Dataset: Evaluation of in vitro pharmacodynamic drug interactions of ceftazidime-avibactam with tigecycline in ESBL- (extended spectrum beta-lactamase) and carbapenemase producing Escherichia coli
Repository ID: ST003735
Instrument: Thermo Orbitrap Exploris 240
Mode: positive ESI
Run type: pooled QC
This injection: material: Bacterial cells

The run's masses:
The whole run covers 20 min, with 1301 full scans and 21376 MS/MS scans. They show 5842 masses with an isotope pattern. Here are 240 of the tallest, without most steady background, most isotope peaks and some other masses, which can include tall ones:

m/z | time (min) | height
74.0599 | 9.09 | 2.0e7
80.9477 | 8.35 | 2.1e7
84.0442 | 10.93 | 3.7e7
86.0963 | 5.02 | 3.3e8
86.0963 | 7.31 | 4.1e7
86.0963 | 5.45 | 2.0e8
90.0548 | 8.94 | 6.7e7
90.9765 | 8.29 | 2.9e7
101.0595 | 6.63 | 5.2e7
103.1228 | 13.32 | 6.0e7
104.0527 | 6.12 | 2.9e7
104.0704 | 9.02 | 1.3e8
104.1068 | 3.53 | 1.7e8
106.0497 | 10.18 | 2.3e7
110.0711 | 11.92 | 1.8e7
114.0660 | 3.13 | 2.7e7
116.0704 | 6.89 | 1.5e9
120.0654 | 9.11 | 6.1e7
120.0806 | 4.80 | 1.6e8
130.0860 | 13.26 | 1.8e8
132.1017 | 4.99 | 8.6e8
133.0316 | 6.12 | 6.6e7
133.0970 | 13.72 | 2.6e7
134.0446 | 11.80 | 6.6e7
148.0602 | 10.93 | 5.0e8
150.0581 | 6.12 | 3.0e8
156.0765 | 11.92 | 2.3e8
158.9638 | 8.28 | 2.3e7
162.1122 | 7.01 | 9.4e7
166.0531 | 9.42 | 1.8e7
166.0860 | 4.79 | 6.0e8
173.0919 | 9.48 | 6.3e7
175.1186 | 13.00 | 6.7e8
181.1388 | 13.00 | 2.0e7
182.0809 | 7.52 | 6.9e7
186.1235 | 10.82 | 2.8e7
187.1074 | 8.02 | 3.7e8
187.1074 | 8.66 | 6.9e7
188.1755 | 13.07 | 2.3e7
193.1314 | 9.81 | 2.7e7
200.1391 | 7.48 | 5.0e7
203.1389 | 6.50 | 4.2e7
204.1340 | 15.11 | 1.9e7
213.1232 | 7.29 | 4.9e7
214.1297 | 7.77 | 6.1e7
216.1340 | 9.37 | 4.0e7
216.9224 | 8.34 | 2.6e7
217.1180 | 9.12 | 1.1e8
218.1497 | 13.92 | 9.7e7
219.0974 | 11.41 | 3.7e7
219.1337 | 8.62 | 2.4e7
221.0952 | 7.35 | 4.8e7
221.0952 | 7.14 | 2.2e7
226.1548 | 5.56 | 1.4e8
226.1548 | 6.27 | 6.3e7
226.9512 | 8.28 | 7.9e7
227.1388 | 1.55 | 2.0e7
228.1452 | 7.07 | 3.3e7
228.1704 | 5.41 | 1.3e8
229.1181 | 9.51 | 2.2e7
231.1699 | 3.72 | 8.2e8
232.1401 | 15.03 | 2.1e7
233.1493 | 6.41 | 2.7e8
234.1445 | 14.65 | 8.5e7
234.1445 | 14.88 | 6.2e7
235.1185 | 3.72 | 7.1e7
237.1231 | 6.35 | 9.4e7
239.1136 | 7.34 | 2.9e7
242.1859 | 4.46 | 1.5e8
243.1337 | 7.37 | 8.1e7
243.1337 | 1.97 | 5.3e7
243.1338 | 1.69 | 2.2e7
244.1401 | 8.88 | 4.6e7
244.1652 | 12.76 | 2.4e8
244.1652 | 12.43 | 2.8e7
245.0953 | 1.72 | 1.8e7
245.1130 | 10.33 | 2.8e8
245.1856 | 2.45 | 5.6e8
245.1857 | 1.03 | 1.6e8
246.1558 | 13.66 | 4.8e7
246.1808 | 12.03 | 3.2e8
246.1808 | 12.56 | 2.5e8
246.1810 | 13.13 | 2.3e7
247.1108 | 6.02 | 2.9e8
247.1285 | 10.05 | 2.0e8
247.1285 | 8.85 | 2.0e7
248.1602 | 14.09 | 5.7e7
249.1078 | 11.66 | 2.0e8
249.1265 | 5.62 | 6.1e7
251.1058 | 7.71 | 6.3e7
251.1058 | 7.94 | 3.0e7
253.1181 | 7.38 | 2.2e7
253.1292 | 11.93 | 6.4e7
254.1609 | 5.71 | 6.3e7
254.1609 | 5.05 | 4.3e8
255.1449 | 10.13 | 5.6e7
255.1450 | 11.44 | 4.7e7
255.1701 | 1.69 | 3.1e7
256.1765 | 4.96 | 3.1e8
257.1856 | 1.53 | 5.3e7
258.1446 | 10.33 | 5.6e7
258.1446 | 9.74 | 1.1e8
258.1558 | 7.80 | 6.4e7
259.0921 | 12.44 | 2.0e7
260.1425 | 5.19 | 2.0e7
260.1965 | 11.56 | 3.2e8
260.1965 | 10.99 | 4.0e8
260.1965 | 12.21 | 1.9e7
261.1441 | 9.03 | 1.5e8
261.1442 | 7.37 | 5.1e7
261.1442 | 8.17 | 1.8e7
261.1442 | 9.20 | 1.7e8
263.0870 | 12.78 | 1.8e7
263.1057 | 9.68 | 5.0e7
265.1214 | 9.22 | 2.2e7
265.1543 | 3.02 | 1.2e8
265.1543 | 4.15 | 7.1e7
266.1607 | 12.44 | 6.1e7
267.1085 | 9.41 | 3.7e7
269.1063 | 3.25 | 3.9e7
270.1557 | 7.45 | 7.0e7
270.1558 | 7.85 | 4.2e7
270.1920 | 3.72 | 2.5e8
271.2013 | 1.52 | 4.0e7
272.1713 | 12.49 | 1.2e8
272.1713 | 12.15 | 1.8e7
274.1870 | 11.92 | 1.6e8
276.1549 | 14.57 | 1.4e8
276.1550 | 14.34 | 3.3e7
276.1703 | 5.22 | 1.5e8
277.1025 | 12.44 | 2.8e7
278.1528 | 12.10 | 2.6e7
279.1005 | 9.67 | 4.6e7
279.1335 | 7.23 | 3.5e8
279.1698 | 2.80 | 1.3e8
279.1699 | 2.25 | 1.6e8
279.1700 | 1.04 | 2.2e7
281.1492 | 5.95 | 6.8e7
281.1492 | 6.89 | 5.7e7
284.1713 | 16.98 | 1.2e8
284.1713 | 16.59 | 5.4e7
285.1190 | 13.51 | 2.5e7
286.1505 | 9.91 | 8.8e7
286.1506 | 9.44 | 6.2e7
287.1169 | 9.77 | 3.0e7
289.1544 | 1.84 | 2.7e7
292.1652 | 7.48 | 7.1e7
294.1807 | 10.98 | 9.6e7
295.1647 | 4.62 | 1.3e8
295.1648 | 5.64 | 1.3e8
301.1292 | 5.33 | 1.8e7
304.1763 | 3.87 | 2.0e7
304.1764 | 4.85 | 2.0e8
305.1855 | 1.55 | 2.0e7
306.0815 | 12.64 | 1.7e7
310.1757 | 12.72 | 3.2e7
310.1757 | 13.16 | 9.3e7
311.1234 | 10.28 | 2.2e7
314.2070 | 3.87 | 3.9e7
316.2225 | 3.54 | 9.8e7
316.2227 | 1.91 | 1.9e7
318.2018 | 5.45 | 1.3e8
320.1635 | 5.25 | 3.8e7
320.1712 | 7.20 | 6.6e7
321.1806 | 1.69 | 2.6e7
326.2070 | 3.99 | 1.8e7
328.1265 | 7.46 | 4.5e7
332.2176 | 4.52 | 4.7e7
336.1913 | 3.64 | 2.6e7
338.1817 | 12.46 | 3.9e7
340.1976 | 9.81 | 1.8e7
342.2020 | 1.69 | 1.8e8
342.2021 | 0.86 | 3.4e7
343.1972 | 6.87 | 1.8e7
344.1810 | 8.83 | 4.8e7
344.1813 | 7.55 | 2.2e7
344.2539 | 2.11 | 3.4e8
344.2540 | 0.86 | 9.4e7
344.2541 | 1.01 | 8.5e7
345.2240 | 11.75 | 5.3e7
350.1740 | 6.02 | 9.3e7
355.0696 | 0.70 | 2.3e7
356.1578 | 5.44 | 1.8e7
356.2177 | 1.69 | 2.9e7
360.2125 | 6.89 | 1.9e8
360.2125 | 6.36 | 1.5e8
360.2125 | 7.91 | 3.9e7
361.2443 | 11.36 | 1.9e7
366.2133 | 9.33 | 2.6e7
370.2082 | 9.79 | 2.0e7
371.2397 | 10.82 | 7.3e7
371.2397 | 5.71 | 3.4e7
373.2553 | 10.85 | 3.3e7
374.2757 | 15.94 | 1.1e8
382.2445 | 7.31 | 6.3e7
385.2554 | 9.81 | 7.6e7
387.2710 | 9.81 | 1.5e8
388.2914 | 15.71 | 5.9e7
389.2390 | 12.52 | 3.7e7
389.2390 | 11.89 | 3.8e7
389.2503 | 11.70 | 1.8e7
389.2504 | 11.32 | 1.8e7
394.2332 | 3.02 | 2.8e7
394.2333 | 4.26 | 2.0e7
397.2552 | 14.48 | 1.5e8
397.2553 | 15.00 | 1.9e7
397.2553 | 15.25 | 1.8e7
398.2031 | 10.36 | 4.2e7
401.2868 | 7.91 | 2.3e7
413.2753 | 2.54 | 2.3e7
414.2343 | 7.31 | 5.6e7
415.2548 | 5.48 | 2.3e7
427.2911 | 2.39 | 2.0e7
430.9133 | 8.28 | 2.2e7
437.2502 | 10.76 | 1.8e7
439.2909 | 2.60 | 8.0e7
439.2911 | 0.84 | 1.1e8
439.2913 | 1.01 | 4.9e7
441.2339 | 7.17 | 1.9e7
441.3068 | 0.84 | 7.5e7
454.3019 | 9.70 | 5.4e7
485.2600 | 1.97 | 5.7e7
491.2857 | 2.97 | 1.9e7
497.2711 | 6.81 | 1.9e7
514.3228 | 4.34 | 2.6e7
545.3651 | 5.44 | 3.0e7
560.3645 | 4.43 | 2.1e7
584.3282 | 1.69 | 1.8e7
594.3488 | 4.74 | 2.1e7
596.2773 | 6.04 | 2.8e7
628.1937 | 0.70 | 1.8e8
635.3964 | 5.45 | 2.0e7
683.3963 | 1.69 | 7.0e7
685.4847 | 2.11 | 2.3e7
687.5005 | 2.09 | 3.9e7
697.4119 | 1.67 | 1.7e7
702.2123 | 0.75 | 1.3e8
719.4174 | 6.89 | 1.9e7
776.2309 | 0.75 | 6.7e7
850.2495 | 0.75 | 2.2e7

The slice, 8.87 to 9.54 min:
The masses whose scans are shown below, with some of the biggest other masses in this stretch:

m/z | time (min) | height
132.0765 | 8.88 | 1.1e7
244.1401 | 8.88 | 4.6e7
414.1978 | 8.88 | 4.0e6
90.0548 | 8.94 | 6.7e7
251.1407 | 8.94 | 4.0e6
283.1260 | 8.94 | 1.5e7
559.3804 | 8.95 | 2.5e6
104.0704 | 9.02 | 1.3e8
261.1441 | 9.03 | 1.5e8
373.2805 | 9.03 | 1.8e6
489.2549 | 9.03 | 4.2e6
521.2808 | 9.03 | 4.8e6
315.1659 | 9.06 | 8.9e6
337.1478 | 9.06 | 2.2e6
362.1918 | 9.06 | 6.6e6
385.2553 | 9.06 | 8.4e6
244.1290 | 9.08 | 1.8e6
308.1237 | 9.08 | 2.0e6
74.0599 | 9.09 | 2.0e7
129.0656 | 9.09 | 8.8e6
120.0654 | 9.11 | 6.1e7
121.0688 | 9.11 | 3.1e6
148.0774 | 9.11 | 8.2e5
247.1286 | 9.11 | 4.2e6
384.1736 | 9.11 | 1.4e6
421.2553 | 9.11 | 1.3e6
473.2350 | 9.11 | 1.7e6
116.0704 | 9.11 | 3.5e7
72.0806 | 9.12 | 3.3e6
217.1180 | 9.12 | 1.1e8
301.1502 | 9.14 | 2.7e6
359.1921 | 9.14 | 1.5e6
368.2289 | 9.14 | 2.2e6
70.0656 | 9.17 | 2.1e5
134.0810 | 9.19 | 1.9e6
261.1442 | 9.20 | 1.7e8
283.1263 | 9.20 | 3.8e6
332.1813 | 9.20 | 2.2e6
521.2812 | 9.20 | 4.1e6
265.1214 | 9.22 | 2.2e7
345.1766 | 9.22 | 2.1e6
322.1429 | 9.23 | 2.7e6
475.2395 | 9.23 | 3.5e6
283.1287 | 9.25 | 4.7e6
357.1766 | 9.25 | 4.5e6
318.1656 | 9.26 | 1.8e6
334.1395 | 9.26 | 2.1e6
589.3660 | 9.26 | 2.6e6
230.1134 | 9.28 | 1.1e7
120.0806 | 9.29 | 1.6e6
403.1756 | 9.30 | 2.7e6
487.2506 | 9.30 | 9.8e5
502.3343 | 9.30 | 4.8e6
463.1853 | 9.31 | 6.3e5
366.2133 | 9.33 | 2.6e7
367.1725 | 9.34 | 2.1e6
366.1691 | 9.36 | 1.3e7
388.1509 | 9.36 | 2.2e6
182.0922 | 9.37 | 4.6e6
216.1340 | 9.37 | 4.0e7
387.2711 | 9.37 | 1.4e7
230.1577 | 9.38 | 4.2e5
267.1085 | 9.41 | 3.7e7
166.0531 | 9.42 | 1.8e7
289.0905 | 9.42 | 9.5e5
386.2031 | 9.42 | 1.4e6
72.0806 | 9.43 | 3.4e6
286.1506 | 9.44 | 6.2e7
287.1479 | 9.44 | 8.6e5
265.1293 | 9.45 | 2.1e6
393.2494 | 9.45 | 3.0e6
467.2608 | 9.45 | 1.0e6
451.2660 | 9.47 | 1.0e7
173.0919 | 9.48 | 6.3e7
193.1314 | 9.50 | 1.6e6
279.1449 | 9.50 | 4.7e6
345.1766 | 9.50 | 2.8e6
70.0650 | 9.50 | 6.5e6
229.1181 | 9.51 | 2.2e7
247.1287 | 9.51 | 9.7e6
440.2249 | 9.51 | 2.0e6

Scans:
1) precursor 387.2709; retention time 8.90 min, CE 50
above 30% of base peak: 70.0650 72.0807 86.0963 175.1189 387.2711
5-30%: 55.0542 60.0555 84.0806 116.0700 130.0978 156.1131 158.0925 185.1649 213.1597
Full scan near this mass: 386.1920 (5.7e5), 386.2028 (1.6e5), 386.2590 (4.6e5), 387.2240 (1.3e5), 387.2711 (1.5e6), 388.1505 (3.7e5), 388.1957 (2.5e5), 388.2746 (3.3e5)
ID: [M+H]+ of C17H34N6O4; a weak lead is VIR, CCC(C)C(NC(=O)C(N)C(C)C)C(=O)NC(CCCN=C(N)N)C(=O)O or something close to it. Likely class: Polypeptides.
Peak formulas, by exact mass:
  55.0542 C4H7+
  70.0650 C4H8N+
  72.0807 C4H10N+
  84.0806 C5H10N+
  86.0963 C5H12N+
  116.0700 C5H10NO2+
  130.0978 C5H12N3O+
  156.1131 C7H14N3O+
  158.0925 C6H12N3O2+
  175.1189 C6H15N4O2+
  185.1649 C10H21N2O+
  213.1597 C11H21N2O2+ (C6H14N4O2 lost)
  387.2711 C17H35N6O4+ precursor
Chance of each structure for C17H34N6O4 [M+H]+:
  VIR, CCC(C)C(NC(=O)C(N)C(C)C)C(=O)NC(CCCN=C(N)N)C(=O)O 18%
  valylleucylarginine, CC(C)CC(NC(=O)C(N)C(C)C)C(=O)NC(CCCN=C(N)N)C(=O)O 10%
  not listed 72%

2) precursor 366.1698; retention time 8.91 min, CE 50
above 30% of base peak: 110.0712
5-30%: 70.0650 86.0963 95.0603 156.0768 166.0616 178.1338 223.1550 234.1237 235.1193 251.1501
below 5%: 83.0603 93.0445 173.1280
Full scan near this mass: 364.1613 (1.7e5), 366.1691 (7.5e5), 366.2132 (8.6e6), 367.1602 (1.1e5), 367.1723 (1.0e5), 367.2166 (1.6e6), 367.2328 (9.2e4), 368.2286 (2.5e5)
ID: Likely formula C14H27N3O6S ([M+H]+, ion C14H28N3O6S+). Likely class: Polypeptides. A better scan would help confirm this. The spectrum may be mixed.
Peak formulas, by exact mass:
  70.0650 C4H8N+
  83.0603 C4H7N2+
  86.0963 C5H12N+
  95.0603 C5H7N2+
  110.0712 C5H8N3+
  156.0768 C6H10N3O2+
  166.0616 C7H8N3O2+
  178.1338 C10H16N3+
  234.1237 C12H16N3O2+
Chance of each structure for C14H27N3O6S [M+H]+:
  CC(C)C(NC(=O)C(N)C(C)O)C(=O)NC(CCS(C)=O)C(=O)O (in silico) 14%
  not listed 86%

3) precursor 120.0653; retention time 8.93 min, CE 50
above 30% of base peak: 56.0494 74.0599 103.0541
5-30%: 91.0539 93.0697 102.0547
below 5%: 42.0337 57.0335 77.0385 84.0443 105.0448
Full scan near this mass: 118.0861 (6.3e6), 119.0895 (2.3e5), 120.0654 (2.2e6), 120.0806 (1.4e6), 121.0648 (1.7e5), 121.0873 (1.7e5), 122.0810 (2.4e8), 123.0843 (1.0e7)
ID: The ion is C4H10NO3+.

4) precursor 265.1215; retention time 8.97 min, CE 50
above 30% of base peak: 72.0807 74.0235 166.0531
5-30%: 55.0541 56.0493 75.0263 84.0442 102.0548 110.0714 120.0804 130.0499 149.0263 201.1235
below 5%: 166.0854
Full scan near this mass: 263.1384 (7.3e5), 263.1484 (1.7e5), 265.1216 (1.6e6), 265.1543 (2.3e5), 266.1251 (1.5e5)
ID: [M+H]+ of C10H20N2O4S; a weak lead is CC(C)C(N)C(=O)NC(CC[S+](C)[O-])C(=O)O or something close to it.
Peak formulas, by exact mass:
  55.0541 C4H7+
  56.0493 C3H6N+
  72.0807 C4H10N+ (C6H11NO4S lost)
  74.0235 C2H4NO2+ (C8H17NO2S lost)
  84.0442 C4H6NO+ (C6H15NO3S lost)
  102.0548 C4H8NO2+ (C6H13NO2S lost)
  120.0804 C8H10N+
  130.0499 C5H8NO3+ (C5H13NOS lost)
  149.0263 C5H9O3S+ (C5H12N2O lost)
  166.0531 C5H12NO3S+ (C5H9NO lost)
  201.1235 C9H17N2O3+ (CH4OS lost)

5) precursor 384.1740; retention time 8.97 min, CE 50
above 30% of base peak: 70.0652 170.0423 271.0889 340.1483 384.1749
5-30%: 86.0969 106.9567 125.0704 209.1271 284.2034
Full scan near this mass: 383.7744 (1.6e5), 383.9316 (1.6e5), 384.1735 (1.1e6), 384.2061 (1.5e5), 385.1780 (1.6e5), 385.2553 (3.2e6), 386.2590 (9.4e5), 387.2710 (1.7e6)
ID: [M+Na]+ of C15H27N3O7; a weak lead is Thr-Ile-Glu, CCC(C)C(NC(=O)C(N)C(C)O)C(=O)NC(CCC(=O)O)C(=O)O or something close to it.
Peak formulas, by exact mass:
  70.0652 C4H8N+
  86.0969 C5H12N+
  125.0704 C6H9N2O+
  170.0423 C5H9NNaO4+
  271.0889 C9H16N2NaO6+ (C6H11NO lost)
  340.1483 C13H23N3NaO6+ (C2H4O lost)
  384.1749 C15H27N3NaO7+ precursor

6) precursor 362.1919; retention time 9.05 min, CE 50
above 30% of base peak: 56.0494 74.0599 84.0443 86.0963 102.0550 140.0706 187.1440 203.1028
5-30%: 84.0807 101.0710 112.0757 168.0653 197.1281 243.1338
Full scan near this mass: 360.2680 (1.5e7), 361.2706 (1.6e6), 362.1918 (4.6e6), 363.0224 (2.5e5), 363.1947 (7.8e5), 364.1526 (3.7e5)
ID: Appears at about the same time as scan 5, and together they fit one molecule, C15H27N3O7, as [M+Na]+ there and [M+H]+ here. From this scan alone: [M+H]+ of C15H27N3O7; a weak lead is Thr-Glu-Ile, CCC(C)C(NC(=O)C(CCC(=O)O)NC(=O)C(N)C(C)O)C(=O)O or something close to it.
Peak formulas, by exact mass:
  56.0494 C3H6N+
  74.0599 C3H8NO+
  84.0443 C4H6NO+
  84.0807 C5H10N+
  86.0963 C5H12N+
  101.0710 C4H9N2O+
  102.0550 C4H8NO2+
  112.0757 C6H10NO+
  140.0706 C7H10NO2+
  168.0653 C8H10NO3+ (C7H18N2O4 lost)
  187.1440 C9H19N2O2+ (C6H9NO5 lost)
  197.1281 C10H17N2O2+ (C5H11NO5 lost)
  203.1028 C8H15N2O4+ (C7H13NO3 lost)
  243.1338 C11H19N2O4+ (C4H9NO3 lost)
Chance of each structure for C15H27N3O7 [M+H]+:
  Thr-Glu-Ile, CCC(C)C(NC(=O)C(CCC(=O)O)NC(=O)C(N)C(C)O)C(=O)O 17%
  Thr-Ile-Glu, CCC(C)C(NC(=O)C(N)C(C)O)C(=O)NC(CCC(=O)O)C(=O)O 3%
  not listed 80%

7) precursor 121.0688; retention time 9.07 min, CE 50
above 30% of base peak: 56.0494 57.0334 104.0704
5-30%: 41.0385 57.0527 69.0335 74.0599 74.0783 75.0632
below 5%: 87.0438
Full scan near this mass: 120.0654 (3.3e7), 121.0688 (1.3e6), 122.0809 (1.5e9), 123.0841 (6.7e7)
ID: Likely formula C4H9NO3 ([M+H]+, ion C4H10NO3+). Likely class: Carboxylic acids and derivatives. The selected precursor is its M+1 isotope peak.

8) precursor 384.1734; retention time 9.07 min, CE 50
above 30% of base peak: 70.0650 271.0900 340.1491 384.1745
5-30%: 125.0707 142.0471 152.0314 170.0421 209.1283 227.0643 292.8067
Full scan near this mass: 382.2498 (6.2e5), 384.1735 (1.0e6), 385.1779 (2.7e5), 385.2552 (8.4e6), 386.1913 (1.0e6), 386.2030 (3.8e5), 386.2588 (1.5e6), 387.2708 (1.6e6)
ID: [M+Na]+ of C15H27N3O7; a weak lead is Thr-Ile-Glu, CCC(C)C(NC(=O)C(N)C(C)O)C(=O)NC(CCC(=O)O)C(=O)O or something close to it.
Peak formulas, by exact mass:
  70.0650 C4H8N+
  125.0707 C6H9N2O+
  142.0471 C4H9NNaO3+
  152.0314 C5H7NNaO3+
  170.0421 C5H9NNaO4+
  209.1283 C11H17N2O2+ (C4H10NNaO5 lost)
  227.0643 C7H12N2NaO5+ (C8H15NO2 lost)
  271.0900 C9H16N2NaO6+ (C6H11NO lost)
  384.1745 C15H27N3NaO7+ precursor

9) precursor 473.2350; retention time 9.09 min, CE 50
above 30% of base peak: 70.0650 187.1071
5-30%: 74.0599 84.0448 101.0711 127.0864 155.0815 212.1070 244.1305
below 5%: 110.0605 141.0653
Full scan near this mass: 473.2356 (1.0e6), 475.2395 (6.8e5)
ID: Likely formula C19H32N6O8 ([M+H]+, ion C19H33N6O8+).
Peak formulas, by exact mass:
  70.0650 C4H8N+
  74.0599 C3H8NO+
  84.0448 C4H6NO+
  101.0711 C4H9N2O+
  110.0605 C6H8NO+
  127.0864 C6H11N2O+
  141.0653 C6H9N2O2+
  155.0815 C7H11N2O2+
  187.1071 C8H15N2O3+
  212.1070 C14H14NO+

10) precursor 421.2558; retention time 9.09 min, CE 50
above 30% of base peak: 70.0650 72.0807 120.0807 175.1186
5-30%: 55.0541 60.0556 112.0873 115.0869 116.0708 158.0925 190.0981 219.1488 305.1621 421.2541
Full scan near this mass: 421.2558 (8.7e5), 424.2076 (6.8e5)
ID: [M+H]+ of C20H32N6O4; a weak lead is Val-Phe-Arg, CC(C)C(N)C(=O)NC(Cc1ccccc1)C(=O)NC(CCCN=C(N)N)C(=O)O or something close to it. Likely class: Polypeptides.
Peak formulas, by exact mass:
  55.0541 C4H7+
  70.0650 C4H8N+
  72.0807 C4H10N+
  112.0873 C5H10N3+
  115.0869 C5H11N2O+
  116.0708 C5H10NO2+
  120.0807 C8H10N+
  158.0925 C6H12N3O2+
  175.1186 C6H15N4O2+
  190.0981 C10H12N3O+
  219.1488 C13H19N2O+
  421.2541 C20H33N6O4+ precursor

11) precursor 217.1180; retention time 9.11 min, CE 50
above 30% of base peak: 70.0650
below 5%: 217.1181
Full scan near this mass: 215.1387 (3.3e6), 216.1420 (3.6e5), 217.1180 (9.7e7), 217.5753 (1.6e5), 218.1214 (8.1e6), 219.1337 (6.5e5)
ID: Likely formula C9H16N2O4 ([M+H]+, ion C9H17N2O4+). Likely class: Carboxylic acids and derivatives. A better scan would help confirm this.
Peak formulas, by exact mass:
  70.0650 C4H8N+ (C5H9NO4 lost)
  217.1181 C9H17N2O4+ precursor
Chance of each structure for C9H16N2O4 [M+H]+:
  prolylthreonine, CC(O)C(NC(=O)C1CCCN1)C(=O)O 42%
  H-thr-pro-oh, CC(O)C(N)C(=O)N1CCCC1C(=O)O 4%
  not listed 54%

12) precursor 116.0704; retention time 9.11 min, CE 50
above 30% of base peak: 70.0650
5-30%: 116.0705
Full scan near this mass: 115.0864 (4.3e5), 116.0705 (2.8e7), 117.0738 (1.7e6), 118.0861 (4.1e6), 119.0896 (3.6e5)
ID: Best structure, with high confidence: Proline, O=C(O)C1CCCN1 (C5H9NO2, [M+H]+). Likely class: Carboxylic acids and derivatives. A better scan would help confirm this.
Peak formulas, by exact mass:
  70.0650 C4H8N+ pyrrolinium (proline/pyrrolidine immonium)
  116.0705 C5H10NO2+ precursor
Chance of each structure for C5H9NO2 [M+H]+:
  Proline, O=C(O)C1CCCN1 90%
  not listed 10%

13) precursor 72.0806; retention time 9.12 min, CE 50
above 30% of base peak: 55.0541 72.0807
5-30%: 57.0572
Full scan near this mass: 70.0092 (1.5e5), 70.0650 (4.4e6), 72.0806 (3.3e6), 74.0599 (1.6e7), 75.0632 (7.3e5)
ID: The ion is C4H10N+. May be an in-source fragment.
Peak formulas, by exact mass:
  55.0541 C4H7+ (NH3 lost)
  72.0807 C4H10N+ precursor

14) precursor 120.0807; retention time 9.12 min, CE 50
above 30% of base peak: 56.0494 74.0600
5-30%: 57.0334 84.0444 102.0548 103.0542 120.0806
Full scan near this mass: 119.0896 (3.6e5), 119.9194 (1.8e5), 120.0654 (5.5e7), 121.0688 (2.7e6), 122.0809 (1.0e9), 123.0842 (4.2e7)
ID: The ion is C8H10N+. May be an in-source fragment. Some main peaks are unassigned, so the spectrum may be mixed. The spectrum may be mixed.

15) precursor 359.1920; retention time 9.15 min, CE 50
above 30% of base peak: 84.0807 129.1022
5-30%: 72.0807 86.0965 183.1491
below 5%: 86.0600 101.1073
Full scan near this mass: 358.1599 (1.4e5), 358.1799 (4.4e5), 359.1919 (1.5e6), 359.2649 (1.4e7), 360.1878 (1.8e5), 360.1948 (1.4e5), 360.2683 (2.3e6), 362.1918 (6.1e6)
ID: Likely formula C15H26N4O6 ([M+H]+, ion C15H27N4O6+). The spectrum may be mixed.
Peak formulas, by exact mass:
  72.0807 C4H10N+
  84.0807 C5H10N+
  86.0600 C4H8NO+
  86.0965 C5H12N+
  101.1073 C5H13N2+
  129.1022 C6H13N2O+
  183.1491 C10H19N2O+ (C5H8N2O5 lost)

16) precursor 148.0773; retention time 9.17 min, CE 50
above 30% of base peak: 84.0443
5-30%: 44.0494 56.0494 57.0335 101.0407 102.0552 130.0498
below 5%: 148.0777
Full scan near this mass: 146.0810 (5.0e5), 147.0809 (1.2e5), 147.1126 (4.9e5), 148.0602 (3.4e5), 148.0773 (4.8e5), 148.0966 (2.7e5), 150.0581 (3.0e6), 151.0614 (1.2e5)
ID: Low-mass fragments fit 57.0335 C3H5O+, 56.0494 C3H6N+, 44.0494 C2H6N+. No confident formula. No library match. The spectrum may be mixed.

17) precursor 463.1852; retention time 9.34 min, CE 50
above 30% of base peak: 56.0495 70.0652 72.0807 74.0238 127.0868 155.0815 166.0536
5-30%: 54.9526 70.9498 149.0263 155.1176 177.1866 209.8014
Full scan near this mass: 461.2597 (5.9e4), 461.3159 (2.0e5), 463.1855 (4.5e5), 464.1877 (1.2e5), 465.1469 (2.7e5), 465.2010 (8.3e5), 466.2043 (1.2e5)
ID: Low-mass fragments fit 155.1176 C8H15N2O+, 155.0815 C7H11N2O2+, 127.0868 C6H11N2O+, 74.0238 C2H4NO2+, 72.0807 C4H10N+, 70.0652 C4H8N+, 56.0495 C3H6N+. Commonly read as 70.0652 (proline immonium), though other structures fit. Ranked ion formulas (unconfirmed): C18H31N4O8S+ 0.18. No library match.

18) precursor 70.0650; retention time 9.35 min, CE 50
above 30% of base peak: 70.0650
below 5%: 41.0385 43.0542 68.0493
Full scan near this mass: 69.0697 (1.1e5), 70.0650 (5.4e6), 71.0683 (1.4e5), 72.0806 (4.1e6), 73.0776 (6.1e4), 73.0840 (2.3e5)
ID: This mass peaks at the same time as that of scan 8, which has this ion among its fragments, so it may be a piece broken off in the ion source. Without that clue: The ion is C4H8N+.
Peak formulas, by exact mass:
  41.0385 C3H5+ (CH3N lost)
  43.0542 C3H7+ (HCN lost)
  70.0650 C4H8N+ precursor

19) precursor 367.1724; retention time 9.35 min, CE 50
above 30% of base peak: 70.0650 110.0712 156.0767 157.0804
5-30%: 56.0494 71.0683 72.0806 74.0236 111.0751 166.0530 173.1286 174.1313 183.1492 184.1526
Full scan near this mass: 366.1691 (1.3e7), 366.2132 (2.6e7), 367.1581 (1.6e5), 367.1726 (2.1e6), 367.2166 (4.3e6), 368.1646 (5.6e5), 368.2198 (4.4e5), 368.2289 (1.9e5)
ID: Likely formula C14H27N3O6S ([M+H]+, ion C14H28N3O6S+). Likely class: Polypeptides. The selected precursor is its M+1 isotope peak. The spectrum may be mixed.

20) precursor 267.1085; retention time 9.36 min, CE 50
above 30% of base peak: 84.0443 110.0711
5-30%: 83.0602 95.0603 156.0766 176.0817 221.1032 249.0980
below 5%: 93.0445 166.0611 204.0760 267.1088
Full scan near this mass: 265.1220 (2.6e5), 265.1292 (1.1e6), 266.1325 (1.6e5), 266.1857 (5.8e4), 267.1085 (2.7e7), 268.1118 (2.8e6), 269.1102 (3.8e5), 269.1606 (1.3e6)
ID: [M+H]+ of C11H14N4O4; a weak lead is O=C1CCC(C(=O)NC(Cc2cnc[nH]2)C(=O)O)N1 or something close to it. Likely class: Carboxylic acids and derivatives.
Peak formulas, by exact mass:
  83.0602 C4H7N2+ (C7H8N2O4 lost)
  84.0443 C4H6NO+ (C7H9N3O3 lost)
  93.0445 C5H5N2+ (C6H10N2O4 lost)
  95.0603 C5H7N2+ (C6H8N2O4 lost)
  110.0711 C5H8N3+ (C6H7NO4 lost)
  156.0766 C6H10N3O2+ (C5H5NO2 lost)
  166.0611 C7H8N3O2+ (C4H7NO2 lost)
  176.0817 C9H10N3O+ (C2H5NO3 lost)
  221.1032 C10H13N4O2+ (CH2O2 lost)
  249.0980 C11H13N4O3+ (H2O lost)
  267.1088 C11H15N4O4+ precursor
Chance of each structure for C11H14N4O4 [M+H]+:
  O=C1CCC(C(=O)NC(Cc2cnc[nH]2)C(=O)O)N1 37%
  not listed 63%

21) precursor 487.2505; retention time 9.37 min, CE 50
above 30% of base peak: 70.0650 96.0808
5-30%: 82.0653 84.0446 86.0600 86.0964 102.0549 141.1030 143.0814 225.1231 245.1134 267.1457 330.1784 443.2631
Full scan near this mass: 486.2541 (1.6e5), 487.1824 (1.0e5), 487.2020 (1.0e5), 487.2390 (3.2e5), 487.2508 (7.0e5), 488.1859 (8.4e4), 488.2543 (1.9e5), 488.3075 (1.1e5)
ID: Likely formula C10H17N3O4 ([2M+H]+, ion C20H35N6O8+). Another ion of the same compound would help confirm this.
Peak formulas, by exact mass:
  70.0650 C4H8N+
  82.0653 C5H8N+
  84.0446 C4H6NO+
  86.0600 C4H8NO+
  86.0964 C5H12N+
  96.0808 C6H10N+
  102.0549 C4H8NO2+
  141.1030 C7H13N2O+
  143.0814 C6H11N2O2+
  225.1231 C11H17N2O3+
  267.1457 C12H19N4O3+
  330.1784 C15H26N2O6+•

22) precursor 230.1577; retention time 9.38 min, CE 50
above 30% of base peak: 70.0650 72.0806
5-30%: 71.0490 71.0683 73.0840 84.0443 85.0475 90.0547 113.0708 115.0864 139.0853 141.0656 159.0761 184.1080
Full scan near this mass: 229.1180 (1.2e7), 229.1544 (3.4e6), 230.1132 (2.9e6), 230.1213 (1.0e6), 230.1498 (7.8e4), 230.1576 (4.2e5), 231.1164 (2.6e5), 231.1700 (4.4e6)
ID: Likely formula C11H20N2O3 ([M+H]+, ion C11H21N2O3+). The selected precursor is its M+1 isotope peak. The spectrum may be mixed.

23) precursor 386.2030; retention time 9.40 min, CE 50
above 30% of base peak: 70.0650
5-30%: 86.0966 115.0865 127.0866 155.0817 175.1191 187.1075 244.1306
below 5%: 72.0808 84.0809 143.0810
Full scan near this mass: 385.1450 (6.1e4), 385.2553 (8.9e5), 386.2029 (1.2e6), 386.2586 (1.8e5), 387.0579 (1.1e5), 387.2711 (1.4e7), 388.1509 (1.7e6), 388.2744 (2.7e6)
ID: Likely formula C16H27N5O6 ([M+H]+, ion C16H28N5O6+).
Peak formulas, by exact mass:
  70.0650 C4H8N+
  86.0966 C5H12N+
  115.0865 C5H11N2O+
  127.0866 C6H11N2O+
  143.0810 C6H11N2O2+
  155.0817 C7H11N2O2+
  175.1191 C6H15N4O2+
  187.1075 C8H15N2O3+ (C8H13N3O3 lost)
Chance of each structure for C16H27N5O6 [M+H]+:
  CC(N)C(=O)NC(C)C(=O)NCC(=O)N1CCCC1C(=O)NC(C)C(=O)O (in silico) 17%
  not listed 83%

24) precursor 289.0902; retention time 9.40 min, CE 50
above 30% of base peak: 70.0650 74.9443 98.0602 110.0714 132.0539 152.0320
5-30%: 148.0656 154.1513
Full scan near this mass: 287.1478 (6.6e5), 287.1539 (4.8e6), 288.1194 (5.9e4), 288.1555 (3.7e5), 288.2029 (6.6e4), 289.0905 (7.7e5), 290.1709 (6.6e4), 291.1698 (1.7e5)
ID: Elutes with scan 20, and together they fit one molecule, C11H14N4O4, as [M+H]+ there and [M+Na]+ here. So this ion is probably C11H14N4NaO4+.
Peak formulas, by exact mass:
  70.0650 C4H8N+
  98.0602 C5H8NO+ (C6H6N3NaO3 lost)
  110.0714 C5H8N3+ (C6H6NNaO4 lost)
  132.0539 C5H7N3Na+ (C6H7NO4 lost)
  152.0320 C5H7NNaO3+ (C6H7N3O lost)

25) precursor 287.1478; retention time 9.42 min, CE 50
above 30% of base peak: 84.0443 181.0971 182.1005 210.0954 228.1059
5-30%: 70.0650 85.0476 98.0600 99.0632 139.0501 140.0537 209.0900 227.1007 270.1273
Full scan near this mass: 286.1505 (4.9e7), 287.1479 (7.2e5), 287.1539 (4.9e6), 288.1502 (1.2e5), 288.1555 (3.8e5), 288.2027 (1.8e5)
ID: Low-mass fragments fit 139.0501 C6H7N2O2+, 98.0600 C5H8NO+, 84.0443 C4H6NO+, 70.0650 C4H8N+. Commonly read as 84.0443 (glutamate or glutamine fragment), 70.0650 (proline immonium), though other structures fit. No confident formula. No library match. The spectrum may be mixed.

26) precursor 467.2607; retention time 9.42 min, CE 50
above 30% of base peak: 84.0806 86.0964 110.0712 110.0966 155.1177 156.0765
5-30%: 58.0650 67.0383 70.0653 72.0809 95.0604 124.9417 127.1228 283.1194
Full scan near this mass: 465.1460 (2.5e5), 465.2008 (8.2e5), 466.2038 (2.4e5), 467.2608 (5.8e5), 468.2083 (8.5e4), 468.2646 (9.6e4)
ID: Ranked ion formulas (unconfirmed): C21H35N6O6+ 0.83. Top candidate: [M+H]+ of C21H34N6O6. Assuming C21H35N6O6+: assigned ions: 156.0765 C6H10N3O2+, 155.1177 C8H15N2O+, 127.1228 C7H15N2+, 110.0966 C7H12N+, 110.0712 C5H8N3+, 95.0604 C5H7N2+, 86.0964 C5H12N+, 84.0806 C5H10N+, 72.0809 C4H10N+, 70.0653 C4H8N+, 58.0650 C3H8N+. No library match.

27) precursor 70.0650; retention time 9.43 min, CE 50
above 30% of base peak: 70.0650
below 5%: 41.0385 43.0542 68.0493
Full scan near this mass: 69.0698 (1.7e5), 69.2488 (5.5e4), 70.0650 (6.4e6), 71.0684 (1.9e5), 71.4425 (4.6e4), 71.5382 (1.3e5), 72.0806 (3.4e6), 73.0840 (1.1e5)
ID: The ion is C4H8N+. May be an in-source fragment.
Peak formulas, by exact mass:
  41.0385 C3H5+ (CH3N lost)
  43.0542 C3H7+ (HCN lost)
  70.0650 C4H8N+ precursor

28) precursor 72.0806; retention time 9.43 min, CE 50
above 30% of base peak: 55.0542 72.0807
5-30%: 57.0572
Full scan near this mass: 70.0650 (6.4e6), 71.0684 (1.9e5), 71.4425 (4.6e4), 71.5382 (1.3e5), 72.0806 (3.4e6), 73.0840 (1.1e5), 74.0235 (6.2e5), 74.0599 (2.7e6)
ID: The ion is C4H10N+.
Peak formulas, by exact mass:
  55.0542 C4H7+ (NH3 lost)
  72.0807 C4H10N+ precursor

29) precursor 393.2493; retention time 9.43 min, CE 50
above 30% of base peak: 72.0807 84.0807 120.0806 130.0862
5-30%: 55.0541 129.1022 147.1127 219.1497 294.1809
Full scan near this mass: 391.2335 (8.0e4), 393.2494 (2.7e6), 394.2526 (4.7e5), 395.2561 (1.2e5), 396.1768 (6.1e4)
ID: [M+H]+ of C20H32N4O4; a weak lead is valylphenylalanyllysine, CC(C)C(N)C(=O)NC(Cc1ccccc1)C(=O)NC(CCCCN)C(=O)O or something close to it. Likely class: Polypeptides.
Peak formulas, by exact mass:
  55.0541 C4H7+
  72.0807 C4H10N+
  84.0807 C5H10N+
  120.0806 C8H10N+
  129.1022 C6H13N2O+
  130.0862 C6H12NO2+
  147.1127 C6H15N2O2+
  219.1497 C13H19N2O+ (C7H14N2O3 lost)
  294.1809 C15H24N3O3+ (C5H9NO lost)

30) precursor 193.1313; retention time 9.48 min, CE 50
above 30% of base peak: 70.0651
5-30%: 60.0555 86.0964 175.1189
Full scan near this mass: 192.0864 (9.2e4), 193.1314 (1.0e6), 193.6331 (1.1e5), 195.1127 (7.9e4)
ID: Low-mass fragments fit 86.0964 C5H12N+, 70.0651 C4H8N+. Commonly read as 70.0651 (proline immonium), though other structures fit. No confident formula. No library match.

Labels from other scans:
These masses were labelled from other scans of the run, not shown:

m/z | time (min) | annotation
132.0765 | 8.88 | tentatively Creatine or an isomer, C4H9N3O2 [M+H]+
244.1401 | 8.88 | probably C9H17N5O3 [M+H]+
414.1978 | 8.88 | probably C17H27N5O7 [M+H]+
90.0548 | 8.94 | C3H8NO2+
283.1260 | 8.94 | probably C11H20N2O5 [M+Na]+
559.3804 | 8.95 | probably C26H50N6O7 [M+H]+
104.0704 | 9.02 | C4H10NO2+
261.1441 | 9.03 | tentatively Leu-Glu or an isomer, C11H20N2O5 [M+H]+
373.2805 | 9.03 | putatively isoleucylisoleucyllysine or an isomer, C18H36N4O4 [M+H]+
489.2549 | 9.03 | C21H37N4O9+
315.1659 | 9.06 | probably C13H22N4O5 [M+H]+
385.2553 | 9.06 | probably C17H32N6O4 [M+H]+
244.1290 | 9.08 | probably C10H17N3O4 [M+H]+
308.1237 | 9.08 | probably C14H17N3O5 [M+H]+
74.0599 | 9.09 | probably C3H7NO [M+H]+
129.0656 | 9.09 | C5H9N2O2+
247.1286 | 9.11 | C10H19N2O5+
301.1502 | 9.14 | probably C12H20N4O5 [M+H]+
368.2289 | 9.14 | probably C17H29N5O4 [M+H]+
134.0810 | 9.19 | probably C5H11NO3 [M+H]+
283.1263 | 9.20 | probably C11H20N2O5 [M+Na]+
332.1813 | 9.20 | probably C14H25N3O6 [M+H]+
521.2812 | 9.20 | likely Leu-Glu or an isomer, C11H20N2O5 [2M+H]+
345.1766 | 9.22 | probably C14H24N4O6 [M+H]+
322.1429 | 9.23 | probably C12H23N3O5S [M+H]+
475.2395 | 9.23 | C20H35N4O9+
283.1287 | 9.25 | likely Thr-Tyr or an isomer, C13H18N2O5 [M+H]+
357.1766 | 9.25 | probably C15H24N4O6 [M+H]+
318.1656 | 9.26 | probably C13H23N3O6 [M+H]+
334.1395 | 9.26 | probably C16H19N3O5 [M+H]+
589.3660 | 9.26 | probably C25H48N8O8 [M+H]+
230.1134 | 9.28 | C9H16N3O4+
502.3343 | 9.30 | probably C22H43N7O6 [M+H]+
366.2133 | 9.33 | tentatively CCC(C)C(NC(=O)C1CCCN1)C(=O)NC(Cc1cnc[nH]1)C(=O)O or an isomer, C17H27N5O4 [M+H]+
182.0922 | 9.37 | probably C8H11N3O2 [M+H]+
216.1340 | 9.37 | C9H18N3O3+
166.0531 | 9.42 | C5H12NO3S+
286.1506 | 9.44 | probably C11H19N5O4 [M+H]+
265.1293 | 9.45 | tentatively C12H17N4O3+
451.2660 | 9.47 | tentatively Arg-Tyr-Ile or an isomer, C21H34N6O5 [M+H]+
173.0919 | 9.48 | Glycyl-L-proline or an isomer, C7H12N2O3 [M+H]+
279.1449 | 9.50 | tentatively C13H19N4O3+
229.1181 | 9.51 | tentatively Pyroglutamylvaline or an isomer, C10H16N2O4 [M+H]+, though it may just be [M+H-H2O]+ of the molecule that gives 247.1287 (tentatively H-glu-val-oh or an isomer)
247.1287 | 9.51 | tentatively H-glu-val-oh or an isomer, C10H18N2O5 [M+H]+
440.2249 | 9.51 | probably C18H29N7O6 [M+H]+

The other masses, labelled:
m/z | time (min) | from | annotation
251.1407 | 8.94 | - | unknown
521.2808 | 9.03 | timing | probably [2M+H]+ of the molecule that gives 261.1441 (tentatively Leu-Glu or an isomer)
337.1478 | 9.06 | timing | probably [M+Na]+ of the molecule that gives 315.1659 (C13H22N4O5)
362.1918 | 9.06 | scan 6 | tentatively Thr-Glu-Ile or an isomer, C15H27N3O7 [M+H]+
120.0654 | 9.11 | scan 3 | probably C4H10NO3+
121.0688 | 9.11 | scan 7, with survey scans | probably an isotope peak of 120.0654
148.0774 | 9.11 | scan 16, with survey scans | probably an isotope peak of 146.0810
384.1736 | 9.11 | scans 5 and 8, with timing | tentatively Thr-Ile-Glu or an isomer, C15H27N3O7 [M+Na]+, though it may just be [M+Na]+ of the molecule that gives 362.1918 (tentatively Thr-Glu-Ile or an isomer)
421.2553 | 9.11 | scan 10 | tentatively Val-Phe-Arg or an isomer, C20H32N6O4 [M+H]+
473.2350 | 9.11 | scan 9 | probably C19H32N6O8 [M+H]+
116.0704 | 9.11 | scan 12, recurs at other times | likely Proline, C5H9NO2 [M+H]+ (perhaps background, or a peak's tail)
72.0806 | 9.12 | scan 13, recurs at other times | C4H10N+ (perhaps background, or a peak's tail)
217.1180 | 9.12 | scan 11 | probably C9H16N2O4 [M+H]+
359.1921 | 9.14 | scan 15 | probably C15H26N4O6 [M+H]+ (the spectrum may be mixed)
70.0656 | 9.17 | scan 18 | C4H8N+
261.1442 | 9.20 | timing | probably [M+H]+ of the molecule that gives 521.2812 (likely Leu-Glu or an isomer)
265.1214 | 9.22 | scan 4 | tentatively CC(C)C(N)C(=O)NC(CC[S+](C)[O-])C(=O)O or an isomer, C10H20N2O4S [M+H]+
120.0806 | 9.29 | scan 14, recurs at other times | probably C8H10N+ (the spectrum may be mixed) (perhaps background, or a peak's tail)
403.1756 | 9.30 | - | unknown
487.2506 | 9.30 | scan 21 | probably C10H17N3O4 [2M+H]+
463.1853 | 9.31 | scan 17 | unknown
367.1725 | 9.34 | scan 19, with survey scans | probably an isotope peak of 366.1691
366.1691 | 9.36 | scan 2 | probably C14H27N3O6S [M+H]+ (the spectrum may be mixed)
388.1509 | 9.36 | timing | probably [M+Na]+ of the molecule that gives 366.1691 (C14H27N3O6S)
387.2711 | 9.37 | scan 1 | tentatively VIR or an isomer, C17H34N6O4 [M+H]+
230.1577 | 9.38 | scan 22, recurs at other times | perhaps an isotope peak of C11H21N2O3+ (perhaps background, or a peak's tail)
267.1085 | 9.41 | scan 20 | tentatively O=C1CCC(C(=O)NC(Cc2cnc[nH]2)C(=O)O)N1 or an isomer, C11H14N4O4 [M+H]+
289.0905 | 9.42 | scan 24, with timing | probably [M+Na]+ of the molecule that gives 267.1085 (tentatively O=C1CCC(C(=O)NC(Cc2cnc[nH]2)C(=O)O)N1 or an isomer)
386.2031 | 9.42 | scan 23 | probably C16H27N5O6 [M+H]+
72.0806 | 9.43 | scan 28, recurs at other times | C4H10N+ (perhaps background, or a peak's tail)
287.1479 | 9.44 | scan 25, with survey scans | probably an isotope peak of 286.1506
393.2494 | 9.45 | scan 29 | tentatively valylphenylalanyllysine or an isomer, C20H32N4O4 [M+H]+
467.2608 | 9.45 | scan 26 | unknown
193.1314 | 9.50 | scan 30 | unknown
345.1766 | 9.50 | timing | probably [2M+H]+ of the molecule that gives 173.0919 (Glycyl-L-proline or an isomer)
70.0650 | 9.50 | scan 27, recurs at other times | C4H8N+ (perhaps background, or a peak's tail)

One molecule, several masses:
- At 9.03 min, 2 masses probably come from one molecule, tentatively Leu-Glu or an isomer (C11H20N2O5): 261.1441 [M+H]+ and 521.2808 [2M+H]+.
- At 9.06 min, 2 masses probably come from one molecule, C13H22N4O5: 315.1659 [M+H]+ and 337.1478 [M+Na]+.
- At 9.20 min, 2 masses probably come from one molecule, likely Leu-Glu or an isomer (C11H20N2O5): 521.2812 [2M+H]+ and 261.1442 [M+H]+.
- At 9.36 min, 2 masses probably come from one molecule, C14H27N3O6S: 366.1691 [M+H]+ and 388.1509 [M+Na]+.
- At 9.41 min, 2 masses probably come from one molecule, tentatively O=C1CCC(C(=O)NC(Cc2cnc[nH]2)C(=O)O)N1 or an isomer (C11H14N4O4): 267.1085 [M+H]+ and 289.0905 [M+Na]+.
- At 9.48 min, 2 masses probably come from one molecule, Glycyl-L-proline or an isomer (C7H12N2O3): 173.0919 [M+H]+ and 345.1766 [2M+H]+.